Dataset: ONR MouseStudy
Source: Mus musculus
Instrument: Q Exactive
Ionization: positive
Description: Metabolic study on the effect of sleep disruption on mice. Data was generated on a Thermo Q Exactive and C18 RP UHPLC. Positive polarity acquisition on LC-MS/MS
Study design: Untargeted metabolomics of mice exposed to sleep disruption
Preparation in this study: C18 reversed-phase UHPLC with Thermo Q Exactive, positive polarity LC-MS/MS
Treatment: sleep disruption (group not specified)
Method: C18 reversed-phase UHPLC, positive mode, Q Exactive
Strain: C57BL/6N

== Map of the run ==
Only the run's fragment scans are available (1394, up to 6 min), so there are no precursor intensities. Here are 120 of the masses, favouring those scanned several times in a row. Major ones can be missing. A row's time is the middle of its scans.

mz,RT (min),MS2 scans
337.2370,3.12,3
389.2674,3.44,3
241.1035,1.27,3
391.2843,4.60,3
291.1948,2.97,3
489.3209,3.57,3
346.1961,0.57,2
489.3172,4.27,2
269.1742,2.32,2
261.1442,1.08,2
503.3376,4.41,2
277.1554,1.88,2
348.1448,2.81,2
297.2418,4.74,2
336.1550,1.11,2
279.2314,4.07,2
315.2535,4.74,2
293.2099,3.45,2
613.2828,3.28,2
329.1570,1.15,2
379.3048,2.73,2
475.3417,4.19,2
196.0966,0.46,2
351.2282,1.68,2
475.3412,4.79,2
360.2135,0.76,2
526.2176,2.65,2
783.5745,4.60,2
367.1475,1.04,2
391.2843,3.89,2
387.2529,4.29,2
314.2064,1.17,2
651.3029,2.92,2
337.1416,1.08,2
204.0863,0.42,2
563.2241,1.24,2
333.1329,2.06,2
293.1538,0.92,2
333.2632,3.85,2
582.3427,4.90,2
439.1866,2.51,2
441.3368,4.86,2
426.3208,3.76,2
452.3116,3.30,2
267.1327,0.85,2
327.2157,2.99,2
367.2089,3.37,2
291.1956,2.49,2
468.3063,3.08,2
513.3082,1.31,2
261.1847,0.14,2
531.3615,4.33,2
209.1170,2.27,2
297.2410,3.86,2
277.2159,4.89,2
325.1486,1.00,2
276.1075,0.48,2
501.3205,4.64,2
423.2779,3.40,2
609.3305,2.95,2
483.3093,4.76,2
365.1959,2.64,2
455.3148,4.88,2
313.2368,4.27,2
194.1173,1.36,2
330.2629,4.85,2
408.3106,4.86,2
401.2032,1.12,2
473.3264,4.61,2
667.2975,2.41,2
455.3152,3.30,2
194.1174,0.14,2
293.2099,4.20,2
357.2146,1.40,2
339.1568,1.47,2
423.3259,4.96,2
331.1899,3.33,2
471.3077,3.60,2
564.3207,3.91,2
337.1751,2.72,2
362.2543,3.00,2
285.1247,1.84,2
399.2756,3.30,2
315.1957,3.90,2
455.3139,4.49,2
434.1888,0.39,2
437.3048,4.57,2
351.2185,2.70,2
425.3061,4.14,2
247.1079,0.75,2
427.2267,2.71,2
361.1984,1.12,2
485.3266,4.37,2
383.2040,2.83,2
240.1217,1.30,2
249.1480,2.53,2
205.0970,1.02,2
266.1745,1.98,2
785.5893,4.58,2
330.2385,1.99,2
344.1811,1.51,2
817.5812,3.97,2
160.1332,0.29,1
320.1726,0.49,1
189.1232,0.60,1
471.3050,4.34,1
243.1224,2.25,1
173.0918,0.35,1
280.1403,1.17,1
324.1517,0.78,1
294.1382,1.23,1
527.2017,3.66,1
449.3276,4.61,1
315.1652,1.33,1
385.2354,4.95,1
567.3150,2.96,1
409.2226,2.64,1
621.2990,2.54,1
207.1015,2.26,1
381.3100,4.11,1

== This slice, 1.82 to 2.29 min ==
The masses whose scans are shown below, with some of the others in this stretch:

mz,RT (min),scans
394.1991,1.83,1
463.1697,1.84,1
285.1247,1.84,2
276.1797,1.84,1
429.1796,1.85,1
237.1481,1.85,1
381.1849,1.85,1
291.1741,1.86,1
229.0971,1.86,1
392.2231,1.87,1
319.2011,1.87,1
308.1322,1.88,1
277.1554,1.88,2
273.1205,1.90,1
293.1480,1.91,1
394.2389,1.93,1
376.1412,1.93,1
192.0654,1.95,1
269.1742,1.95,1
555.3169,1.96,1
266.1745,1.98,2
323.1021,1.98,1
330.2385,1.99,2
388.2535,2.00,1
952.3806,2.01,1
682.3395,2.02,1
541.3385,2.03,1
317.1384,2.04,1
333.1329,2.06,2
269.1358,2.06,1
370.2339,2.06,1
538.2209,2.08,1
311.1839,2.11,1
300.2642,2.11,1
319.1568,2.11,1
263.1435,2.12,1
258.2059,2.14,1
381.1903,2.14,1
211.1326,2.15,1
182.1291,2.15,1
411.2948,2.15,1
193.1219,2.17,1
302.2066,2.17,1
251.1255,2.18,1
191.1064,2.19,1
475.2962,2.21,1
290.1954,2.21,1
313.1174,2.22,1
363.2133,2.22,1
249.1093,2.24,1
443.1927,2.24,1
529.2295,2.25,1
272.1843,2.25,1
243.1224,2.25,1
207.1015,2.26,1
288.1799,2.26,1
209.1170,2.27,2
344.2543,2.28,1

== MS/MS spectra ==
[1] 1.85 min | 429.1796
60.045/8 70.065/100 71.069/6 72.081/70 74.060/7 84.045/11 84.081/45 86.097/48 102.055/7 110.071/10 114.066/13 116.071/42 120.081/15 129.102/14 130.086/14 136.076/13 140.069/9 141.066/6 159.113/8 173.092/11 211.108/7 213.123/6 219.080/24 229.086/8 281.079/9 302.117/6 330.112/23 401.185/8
Best ion formula, uncertain: C18H29N4O6S+. Estimated probability 0.50.
Peak assignments: 60.045 C2H6NO+; 70.065 C4H8N+; 72.081 C4H10N+; 74.060 C3H8NO+; 84.045 C4H6NO+; 84.081 C5H10N+; 86.097 C5H12N+; 102.055 C4H8NO2+; 110.071 C5H8N3+; 114.066 C4H8N3O+; 116.071 C5H10NO2+; 120.081 C8H10N+; 129.102 C6H13N2O+; 130.086 C6H12NO2+; 136.076 C8H10NO+; 141.066 C6H9N2O2+; 159.113 C7H15N2O2+; 173.092 C7H13N2O3+; 211.108 C10H15N2O3+; 213.123 C10H17N2O3+; 281.079 C9H17N2O6S+ loss of C9H12N2; 302.117 C12H20N3O4S+ loss of C6H9NO2; 330.112 C13H20N3O5S+ loss of C5H9NO; 401.185 C17H29N4O5S+ loss of CO

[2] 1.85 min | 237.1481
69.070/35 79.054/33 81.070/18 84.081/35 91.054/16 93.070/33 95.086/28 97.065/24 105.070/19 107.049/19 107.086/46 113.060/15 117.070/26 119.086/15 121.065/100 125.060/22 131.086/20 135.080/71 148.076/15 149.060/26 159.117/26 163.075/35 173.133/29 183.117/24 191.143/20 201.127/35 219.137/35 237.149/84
Precursor loses 2 H2O to 201.127, CH2O2 to 191.143, 3 H2O to 183.117, CH2O2 + H2O to 173.133. Fragments with one fitting formula: 173.133 C13H17+, 159.117 C12H15+, 131.086 C10H11+, 125.060 C7H9O2+, 121.065 C8H9O+, 119.086 C9H11+, 117.070 C9H9+, 107.086 C8H11+, 105.070 C8H9+, 97.065 C6H9O+, 95.086 C7H11+, 93.070 C7H9+, 91.054 C7H7+, 84.081 C5H10N+, 81.070 C6H9+, 79.054 C6H7+, 69.070 C5H9+. Formula: undetermined. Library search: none.

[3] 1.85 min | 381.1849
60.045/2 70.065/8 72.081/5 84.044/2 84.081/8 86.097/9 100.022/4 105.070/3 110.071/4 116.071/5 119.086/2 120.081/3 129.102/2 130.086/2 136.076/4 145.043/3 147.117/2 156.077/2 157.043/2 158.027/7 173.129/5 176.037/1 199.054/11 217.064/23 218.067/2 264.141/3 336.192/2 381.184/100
Fragments with one fitting formula: 156.077 C6H10N3O2+, 147.117 C11H15+, 136.076 C8H10NO+, 130.086 C6H12NO2+, 129.102 C6H13N2O+, 120.081 C8H10N+, 119.086 C9H11+, 116.071 C5H10NO2+, 105.070 C8H9+, 86.097 C5H12N+, 84.081 C5H10N+, 84.044 C4H6NO+, 72.081 C4H10N+, 70.065 C4H8N+, 60.045 C2H6NO+. Tentative formulas, best first: C19H29N2O4S+ 0.17. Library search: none.

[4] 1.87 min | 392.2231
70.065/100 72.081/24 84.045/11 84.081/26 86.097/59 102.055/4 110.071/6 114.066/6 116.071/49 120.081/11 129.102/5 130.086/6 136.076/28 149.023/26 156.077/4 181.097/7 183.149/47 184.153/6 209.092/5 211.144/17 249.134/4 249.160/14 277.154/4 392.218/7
Fragments with one fitting formula: 136.076 C8H10NO+, 120.081 C8H10N+, 116.071 C5H10NO2+, 86.097 C5H12N+, 84.081 C5H10N+, 84.045 C4H6NO+, 72.081 C4H10N+, 70.065 C4H8N+. Formula: undetermined. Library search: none.

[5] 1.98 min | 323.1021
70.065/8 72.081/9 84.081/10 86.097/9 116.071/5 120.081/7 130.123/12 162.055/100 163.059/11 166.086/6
The ion is C18H15N2O4+. Estimated probability 0.99.
Peak assignments: 70.065 C4H8N+; 120.081 C8H10N+; 162.055 C9H8NO2+ loss of C9H7NO2

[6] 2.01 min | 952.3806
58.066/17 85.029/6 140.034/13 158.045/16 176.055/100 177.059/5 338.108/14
Fragments with one fitting formula: 140.034 C6H6NO3+, 85.029 C4H5O2+, 58.066 C3H8N+. Formula: undetermined. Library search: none.

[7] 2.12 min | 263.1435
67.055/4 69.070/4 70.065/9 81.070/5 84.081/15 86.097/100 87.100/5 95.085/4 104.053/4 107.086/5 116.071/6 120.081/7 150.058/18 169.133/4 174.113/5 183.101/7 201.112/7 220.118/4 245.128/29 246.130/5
C11H22N2O3S, [M+H]+: Leu-met or an isomer (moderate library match). O=C(NC(CCSC)C(=O)O)C(N)CC(C)C Alternative with the same formula: H-Ile-Met-OH (CCC(C)C(N)C(=O)NC(CCSC)C(=O)O). Belongs to Carboxylic acids and derivatives.
Peak assignments: 69.070 C5H9+ loss of C6H14N2O3S; 70.065 C4H8N+ loss of C7H15NO3S; 84.081 C5H10N+ loss of C6H13NO3S; 86.097 C5H12N+ loss of C6H11NO3S; 104.053 C4H10NS+ loss of C7H13NO3; 116.071 C5H10NO2+ loss of C6H13NOS; 120.081 C8H10N+; 150.058 C5H12NO2S+ loss of C6H11NO; 169.133 C9H17N2O+ loss of C2H6O2S

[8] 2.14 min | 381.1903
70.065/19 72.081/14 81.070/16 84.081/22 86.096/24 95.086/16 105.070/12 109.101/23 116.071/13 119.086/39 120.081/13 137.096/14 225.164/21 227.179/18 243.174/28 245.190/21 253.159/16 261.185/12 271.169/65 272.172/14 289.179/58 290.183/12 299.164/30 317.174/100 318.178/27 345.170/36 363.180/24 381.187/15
Precursor loses H2O to 363.180, 2 H2O to 345.170, CH2O2 + H2O to 317.174. Fragments with one fitting formula: 137.096 C9H13O+, 120.081 C8H10N+, 119.086 C9H11+, 116.071 C5H10NO2+, 109.101 C8H13+, 105.070 C8H9+, 95.086 C7H11+, 86.096 C5H12N+, 84.081 C5H10N+, 81.070 C6H9+, 72.081 C4H10N+, 70.065 C4H8N+. Formula: undetermined. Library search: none.

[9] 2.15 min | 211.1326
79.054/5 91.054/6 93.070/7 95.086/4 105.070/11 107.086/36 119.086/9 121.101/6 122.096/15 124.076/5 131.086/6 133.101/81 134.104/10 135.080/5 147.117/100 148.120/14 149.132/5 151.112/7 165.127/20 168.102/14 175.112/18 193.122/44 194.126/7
A weak lead: FA 12:3;O, C12H18O3, [M+H]+. Estimated probability 0.52.
Peak assignments: 79.054 C6H7+ loss of C6H12O3; 91.054 C7H7+ loss of C5H12O3; 93.070 C7H9+ loss of C5H10O3; 95.086 C7H11+ loss of C5H8O3; 105.070 C8H9+ loss of C4H10O3; 107.086 C8H11+ loss of C4H8O3; 119.086 C9H11+ loss of C3H8O3; 131.086 C10H11+; 135.080 C9H11O+ loss of C3H8O2; 147.117 C11H15+ loss of CH2O2 + H2O; 149.132 C11H17+ loss of CH2O3; 151.112 C10H15O+ loss of C2H4O2; 165.127 C11H17O+ loss of CH2O2; 175.112 C12H15O+ loss of 2 H2O; 193.122 C12H17O2+ loss of H2O

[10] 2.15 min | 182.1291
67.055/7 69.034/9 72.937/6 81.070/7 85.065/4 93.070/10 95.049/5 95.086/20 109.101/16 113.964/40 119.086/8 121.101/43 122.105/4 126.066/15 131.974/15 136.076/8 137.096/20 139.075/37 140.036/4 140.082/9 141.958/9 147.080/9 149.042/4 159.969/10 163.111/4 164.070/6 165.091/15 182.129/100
C9H16N3O+; most likely C9H15N3O as [M+H]+. No structure assigned.

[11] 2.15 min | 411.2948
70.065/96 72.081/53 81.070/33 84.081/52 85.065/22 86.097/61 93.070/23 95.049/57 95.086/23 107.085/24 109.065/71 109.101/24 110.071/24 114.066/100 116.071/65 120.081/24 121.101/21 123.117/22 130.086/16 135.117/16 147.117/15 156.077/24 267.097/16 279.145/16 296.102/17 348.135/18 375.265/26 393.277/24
Best ion formula, uncertain: C21H39N4O4+. This ion alone may not settle the call. Estimated probability 0.68.
Peak assignments: 70.065 C4H8N+; 72.081 C4H10N+; 81.070 C6H9+; 84.081 C5H10N+; 85.065 C5H9O+; 86.097 C5H12N+; 93.070 C7H9+; 95.049 C6H7O+; 95.086 C7H11+; 107.085 C8H11+; 109.065 C7H9O+; 109.101 C8H13+; 110.071 C5H8N3+; 114.066 C4H8N3O+; 116.071 C5H10NO2+; 120.081 C8H10N+; 123.117 C9H15+; 130.086 C6H12NO2+; 135.117 C10H15+; 147.117 C11H15+; 156.077 C6H10N3O2+

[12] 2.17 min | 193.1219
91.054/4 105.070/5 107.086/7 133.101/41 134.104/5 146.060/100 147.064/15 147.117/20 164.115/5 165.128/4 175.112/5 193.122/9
Appears at about the same time as scan 9, and the two masses fit one molecule, C12H18O3, as [M+H]+ there and [M+H-H2O]+ here. So this ion is probably C12H17O2+.

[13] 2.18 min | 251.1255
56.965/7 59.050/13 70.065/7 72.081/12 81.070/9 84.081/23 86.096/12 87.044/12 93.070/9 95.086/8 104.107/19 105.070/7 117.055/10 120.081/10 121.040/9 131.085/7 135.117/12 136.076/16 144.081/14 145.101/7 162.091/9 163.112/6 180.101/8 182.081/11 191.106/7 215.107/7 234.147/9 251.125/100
Fragments with one fitting formula: 145.101 C11H13+, 144.081 C10H10N+, 135.117 C10H15+, 120.081 C8H10N+, 117.055 C5H9O3+, 104.107 C5H14NO+, 95.086 C7H11+, 93.070 C7H9+, 87.044 C4H7O2+, 86.096 C5H12N+, 84.081 C5H10N+, 81.070 C6H9+, 72.081 C4H10N+, 70.065 C4H8N+, 59.050 C3H7O+. Formula: undetermined. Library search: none.

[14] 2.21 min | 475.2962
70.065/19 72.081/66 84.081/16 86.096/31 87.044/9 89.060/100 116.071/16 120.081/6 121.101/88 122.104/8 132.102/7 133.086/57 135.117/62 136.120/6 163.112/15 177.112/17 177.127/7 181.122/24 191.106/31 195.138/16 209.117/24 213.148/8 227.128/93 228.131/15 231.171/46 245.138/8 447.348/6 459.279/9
Fragments with one fitting formula: 135.117 C10H15+, 120.081 C8H10N+, 116.071 C5H10NO2+, 89.060 C4H9O2+, 87.044 C4H7O2+, 86.096 C5H12N+, 84.081 C5H10N+, 72.081 C4H10N+, 70.065 C4H8N+. Formula: undetermined. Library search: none.

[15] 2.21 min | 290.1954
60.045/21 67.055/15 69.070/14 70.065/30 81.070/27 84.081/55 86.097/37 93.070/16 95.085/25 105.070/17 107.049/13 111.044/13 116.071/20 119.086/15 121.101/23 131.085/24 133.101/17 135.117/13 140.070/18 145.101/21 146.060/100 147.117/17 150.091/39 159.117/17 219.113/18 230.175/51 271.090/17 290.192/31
Best ion formula, uncertain: C14H28NO5+. This ion alone may not settle the call. Estimated probability 0.72.
Peak assignments: 60.045 C2H6NO+; 67.055 C5H7+; 69.070 C5H9+; 70.065 C4H8N+; 81.070 C6H9+; 84.081 C5H10N+; 86.097 C5H12N+; 93.070 C7H9+; 95.085 C7H11+ loss of C7H17NO5; 105.070 C8H9+; 107.049 C7H7O+; 111.044 C6H7O2+; 116.071 C5H10NO2+ loss of C9H18O3; 119.086 C9H11+; 131.085 C10H11+; 135.117 C10H15+; 140.070 C7H10NO2+; 145.101 C11H13+; 146.060 C9H8NO+; 147.117 C11H15+; 150.091 C9H12NO+; 159.117 C12H15+; 230.175 C12H24NO3+ loss of C2H4O2

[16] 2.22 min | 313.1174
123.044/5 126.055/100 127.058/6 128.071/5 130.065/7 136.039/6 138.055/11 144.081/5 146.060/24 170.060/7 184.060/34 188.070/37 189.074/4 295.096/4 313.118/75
Tentatively Calipyridone C, Cc1cc(O)cc(=O)n1C(Cc1c[nH]c2ccccc12)C(=O)O (C17H16N2O4, [M+H]+). Estimated probability 0.51.
Peak assignments: 123.044 C7H7O2+ loss of C10H10N2O2; 126.055 C6H8NO2+ loss of C11H9NO2; 128.071 C6H10NO2+ loss of C11H7NO2; 130.065 C9H8N+ loss of C8H9NO4; 136.039 C7H6NO2+ loss of C10H11NO2; 138.055 C7H8NO2+ loss of C10H9NO2; 144.081 C10H10N+ loss of C7H7NO4; 146.060 C9H8NO+ loss of C8H9NO3; 170.060 C11H8NO+ loss of C6H9NO3; 184.060 C8H10NO4+ loss of C9H7N; 188.070 C11H10NO2+ loss of C6H7NO2; 313.118 C17H17N2O4+ precursor
Candidates for C17H16N2O4 [M+H]+, with the chance of each: Calipyridone C, Cc1cc(O)cc(=O)n1C(Cc1c[nH]c2ccccc12)C(=O)O: 0.51; 2-(2,6-dihydroxyanilino)-3-(1H-indol-3-yl)propanoic acid, O=C(O)C(Cc1c[nH]c2ccccc12)Nc1c(O)cccc1O: 0.03; something else: 0.46

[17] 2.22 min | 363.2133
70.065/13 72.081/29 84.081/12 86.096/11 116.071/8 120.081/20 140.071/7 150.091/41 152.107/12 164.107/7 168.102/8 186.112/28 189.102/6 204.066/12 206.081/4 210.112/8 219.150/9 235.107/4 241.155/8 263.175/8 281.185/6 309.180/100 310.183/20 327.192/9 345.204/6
C16H31N2O7+; most likely C16H30N2O7 as [M+H]+. No structure assigned. Estimated probability 0.72.
Peak assignments: 70.065 C4H8N+; 72.081 C4H10N+; 84.081 C5H10N+; 86.096 C5H12N+; 116.071 C5H10NO2+; 120.081 C8H10N+; 140.071 C7H10NO2+; 150.091 C9H12NO+; 152.107 C9H14NO+; 164.107 C10H14NO+; 168.102 C9H14NO2+ loss of C7H17NO5; 186.112 C9H16NO3+ loss of C7H15NO4; 189.102 C11H13N2O+; 219.150 C13H19N2O+; 241.155 C12H21N2O3+ loss of C4H10O4; 263.175 C15H23N2O2+; 281.185 C15H25N2O3+; 309.180 C16H25N2O4+ loss of 3 H2O; 327.192 C16H27N2O5+ loss of 2 H2O; 345.204 C16H29N2O6+ loss of H2O

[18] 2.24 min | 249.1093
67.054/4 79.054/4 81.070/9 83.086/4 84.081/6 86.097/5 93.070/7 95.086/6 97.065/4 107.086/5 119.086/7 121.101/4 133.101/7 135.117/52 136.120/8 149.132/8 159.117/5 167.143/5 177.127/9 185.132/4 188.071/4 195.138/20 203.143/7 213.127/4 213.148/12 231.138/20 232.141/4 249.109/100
Fragments with one fitting formula: 149.132 C11H17+, 135.117 C10H15+, 119.086 C9H11+, 107.086 C8H11+, 97.065 C6H9O+, 95.086 C7H11+, 93.070 C7H9+, 86.097 C5H12N+, 84.081 C5H10N+, 83.086 C6H11+, 81.070 C6H9+, 79.054 C6H7+, 67.054 C5H7+. Formula: undetermined. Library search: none.

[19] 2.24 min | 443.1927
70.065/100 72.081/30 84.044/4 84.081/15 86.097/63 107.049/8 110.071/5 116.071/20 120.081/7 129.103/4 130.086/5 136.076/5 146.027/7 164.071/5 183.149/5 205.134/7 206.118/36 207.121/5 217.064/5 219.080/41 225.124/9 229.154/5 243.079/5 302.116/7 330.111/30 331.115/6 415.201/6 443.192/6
Best ion formula, uncertain: C25H28N2NaO4+. This ion alone may not settle the call. Estimated probability 0.53.
Peak assignments: 70.065 C4H8N+; 72.081 C4H10N+; 84.044 C4H6NO+; 84.081 C5H10N+; 86.097 C5H12N+; 107.049 C7H7O+; 116.071 C5H10NO2+; 120.081 C8H10N+; 129.103 C6H13N2O+; 130.086 C6H12NO2+; 136.076 C8H10NO+; 164.071 C9H10NO2+; 183.149 C10H19N2O+; 205.134 C12H17N2O+; 206.118 C12H16NO2+; 217.064 C16H9O+; 219.080 C16H11O+; 229.154 C11H21N2O3+; 415.201 C24H28N2NaO3+ loss of CO; 443.192 C25H28N2NaO4+ precursor

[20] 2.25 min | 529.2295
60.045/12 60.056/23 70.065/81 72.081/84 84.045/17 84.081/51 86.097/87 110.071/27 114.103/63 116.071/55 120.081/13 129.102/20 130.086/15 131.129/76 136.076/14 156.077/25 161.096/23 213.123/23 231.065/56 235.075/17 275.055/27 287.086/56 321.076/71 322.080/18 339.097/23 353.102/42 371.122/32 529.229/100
C26H33N4O8+; most likely C26H32N4O8 as [M+H]+. No structure assigned. A better scan would help confirm this. Estimated probability 0.82.
Peak assignments: 60.045 C2H6NO+; 70.065 C4H8N+; 72.081 C4H10N+; 84.045 C4H6NO+; 84.081 C5H10N+; 86.097 C5H12N+; 110.071 C5H8N3+; 114.103 C5H12N3+; 116.071 C5H10NO2+; 120.081 C8H10N+; 129.102 C6H13N2O+; 130.086 C6H12NO2+; 131.129 C5H15N4+; 136.076 C8H10NO+; 156.077 C6H10N3O2+; 161.096 C11H13O+; 213.123 C10H17N2O3+; 235.075 C16H11O2+; 275.055 C14H11O6+; 321.076 C19H13O5+; 339.097 C18H15N2O5+ loss of C8H18N2O3; 353.102 C20H17O6+ loss of C6H16N4O2; 371.122 C19H19N2O6+ loss of C7H14N2O2; 529.229 C26H33N4O8+ precursor
Candidates for C26H32N4O8 [M+H]+, with the chance of each: NC(Cc1ccccc1)C(=O)NC(CCC(=O)O)C(=O)NC(CO)C(=O)NC(Cc1ccccc1)C(=O)O (in silico): 0.17; something else: 0.83

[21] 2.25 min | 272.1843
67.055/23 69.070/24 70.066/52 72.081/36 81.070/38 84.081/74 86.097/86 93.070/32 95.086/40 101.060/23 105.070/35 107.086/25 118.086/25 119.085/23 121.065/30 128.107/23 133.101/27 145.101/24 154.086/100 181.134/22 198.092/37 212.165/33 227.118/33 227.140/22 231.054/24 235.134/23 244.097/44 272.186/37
Best ion formula, uncertain: C14H26NO4+. Estimated probability 0.53.
Peak assignments: 67.055 C5H7+; 69.070 C5H9+; 70.066 C4H8N+; 72.081 C4H10N+; 81.070 C6H9+ loss of C8H17NO4; 84.081 C5H10N+ loss of C9H16O4; 86.097 C5H12N+ loss of C9H14O4; 93.070 C7H9+ loss of C7H17NO4; 95.086 C7H11+ loss of C7H15NO4; 101.060 C5H9O2+ loss of C9H17NO2; 105.070 C8H9+; 107.086 C8H11+ loss of C6H15NO4; 118.086 C5H12NO2+ loss of C9H14O2; 119.085 C9H11+; 121.065 C8H9O+; 128.107 C7H14NO+ loss of C7H12O3; 145.101 C11H13+; 154.086 C8H12NO2+ loss of C6H14O2; 212.165 C12H22NO2+ loss of C2H4O2; 272.186 C14H26NO4+ precursor

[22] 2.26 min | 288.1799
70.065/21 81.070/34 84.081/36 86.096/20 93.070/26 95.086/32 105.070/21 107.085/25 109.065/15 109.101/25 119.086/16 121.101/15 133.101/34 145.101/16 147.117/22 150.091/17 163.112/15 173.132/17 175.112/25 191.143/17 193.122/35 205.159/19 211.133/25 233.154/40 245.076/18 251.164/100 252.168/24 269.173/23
Best ion formula, uncertain: C14H26NO5+. Estimated probability 0.78.
Peak assignments: 81.070 C6H9+; 93.070 C7H9+ loss of C7H17NO5; 95.086 C7H11+ loss of C7H15NO5; 105.070 C8H9+; 107.085 C8H11+ loss of C6H15NO5; 109.065 C7H9O+ loss of C7H17NO4; 109.101 C8H13+ loss of C6H13NO5; 119.086 C9H11+; 145.101 C11H13+; 147.117 C11H15+; 150.091 C9H12NO+; 163.112 C11H15O+; 173.132 C13H17+; 175.112 C12H15O+; 191.143 C13H19O+; 193.122 C12H17O2+; 211.133 C12H19O3+ loss of C2H7NO2

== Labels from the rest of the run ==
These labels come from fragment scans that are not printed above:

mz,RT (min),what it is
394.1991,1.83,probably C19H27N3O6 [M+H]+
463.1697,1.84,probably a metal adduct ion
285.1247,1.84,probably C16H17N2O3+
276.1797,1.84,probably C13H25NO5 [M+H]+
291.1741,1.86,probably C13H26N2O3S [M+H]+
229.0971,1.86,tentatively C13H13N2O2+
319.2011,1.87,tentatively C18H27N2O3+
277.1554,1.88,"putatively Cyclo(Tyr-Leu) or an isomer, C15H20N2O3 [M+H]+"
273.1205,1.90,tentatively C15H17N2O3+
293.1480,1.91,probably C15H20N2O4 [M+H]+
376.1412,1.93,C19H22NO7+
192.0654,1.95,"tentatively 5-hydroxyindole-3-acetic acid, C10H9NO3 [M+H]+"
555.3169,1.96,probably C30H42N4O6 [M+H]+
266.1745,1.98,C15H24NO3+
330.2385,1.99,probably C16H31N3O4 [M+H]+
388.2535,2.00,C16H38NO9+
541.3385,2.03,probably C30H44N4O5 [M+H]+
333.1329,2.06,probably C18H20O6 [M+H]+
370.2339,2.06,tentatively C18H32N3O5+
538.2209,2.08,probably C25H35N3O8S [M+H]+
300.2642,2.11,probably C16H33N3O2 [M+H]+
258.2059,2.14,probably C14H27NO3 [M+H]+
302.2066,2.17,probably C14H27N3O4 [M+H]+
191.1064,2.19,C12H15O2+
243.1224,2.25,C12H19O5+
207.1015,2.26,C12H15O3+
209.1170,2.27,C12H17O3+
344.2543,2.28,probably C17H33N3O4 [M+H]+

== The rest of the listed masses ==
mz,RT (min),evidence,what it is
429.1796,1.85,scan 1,tentatively C18H29N4O6S+
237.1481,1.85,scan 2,unlabelled
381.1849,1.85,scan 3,unlabelled
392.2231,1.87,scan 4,unlabelled
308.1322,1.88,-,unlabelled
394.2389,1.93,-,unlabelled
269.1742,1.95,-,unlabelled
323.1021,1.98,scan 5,C18H15N2O4+
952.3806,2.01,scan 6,unlabelled
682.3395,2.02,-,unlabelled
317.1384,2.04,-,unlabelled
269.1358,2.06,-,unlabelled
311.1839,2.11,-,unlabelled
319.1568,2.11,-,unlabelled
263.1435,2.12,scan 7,"tentatively Leu-met or an isomer, C11H22N2O3S [M+H]+"
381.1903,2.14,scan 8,unlabelled
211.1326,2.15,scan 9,"tentatively FA 12:3;O, C12H18O3 [M+H]+"
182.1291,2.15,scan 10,probably C9H15N3O [M+H]+
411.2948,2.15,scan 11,tentatively C21H39N4O4+
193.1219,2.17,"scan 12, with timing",probably [M+H-H2O]+ of the molecule that gives 211.1326 (tentatively FA 12:3;O)
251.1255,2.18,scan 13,unlabelled
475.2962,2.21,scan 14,unlabelled
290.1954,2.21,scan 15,tentatively C14H28NO5+
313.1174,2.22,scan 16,"tentatively Calipyridone C, C17H16N2O4 [M+H]+"
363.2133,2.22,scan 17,probably C16H30N2O7 [M+H]+
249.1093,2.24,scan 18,unlabelled
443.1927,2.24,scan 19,tentatively C25H28N2NaO4+
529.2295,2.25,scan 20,probably C26H32N4O8 [M+H]+
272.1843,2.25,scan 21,tentatively C14H26NO4+
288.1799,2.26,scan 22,tentatively C14H26NO5+

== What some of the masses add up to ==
- At 2.15 min, 2 masses probably come from one molecule, tentatively FA 12:3;O (C12H18O3): 211.1326 [M+H]+ and 193.1219 [M+H-H2O]+.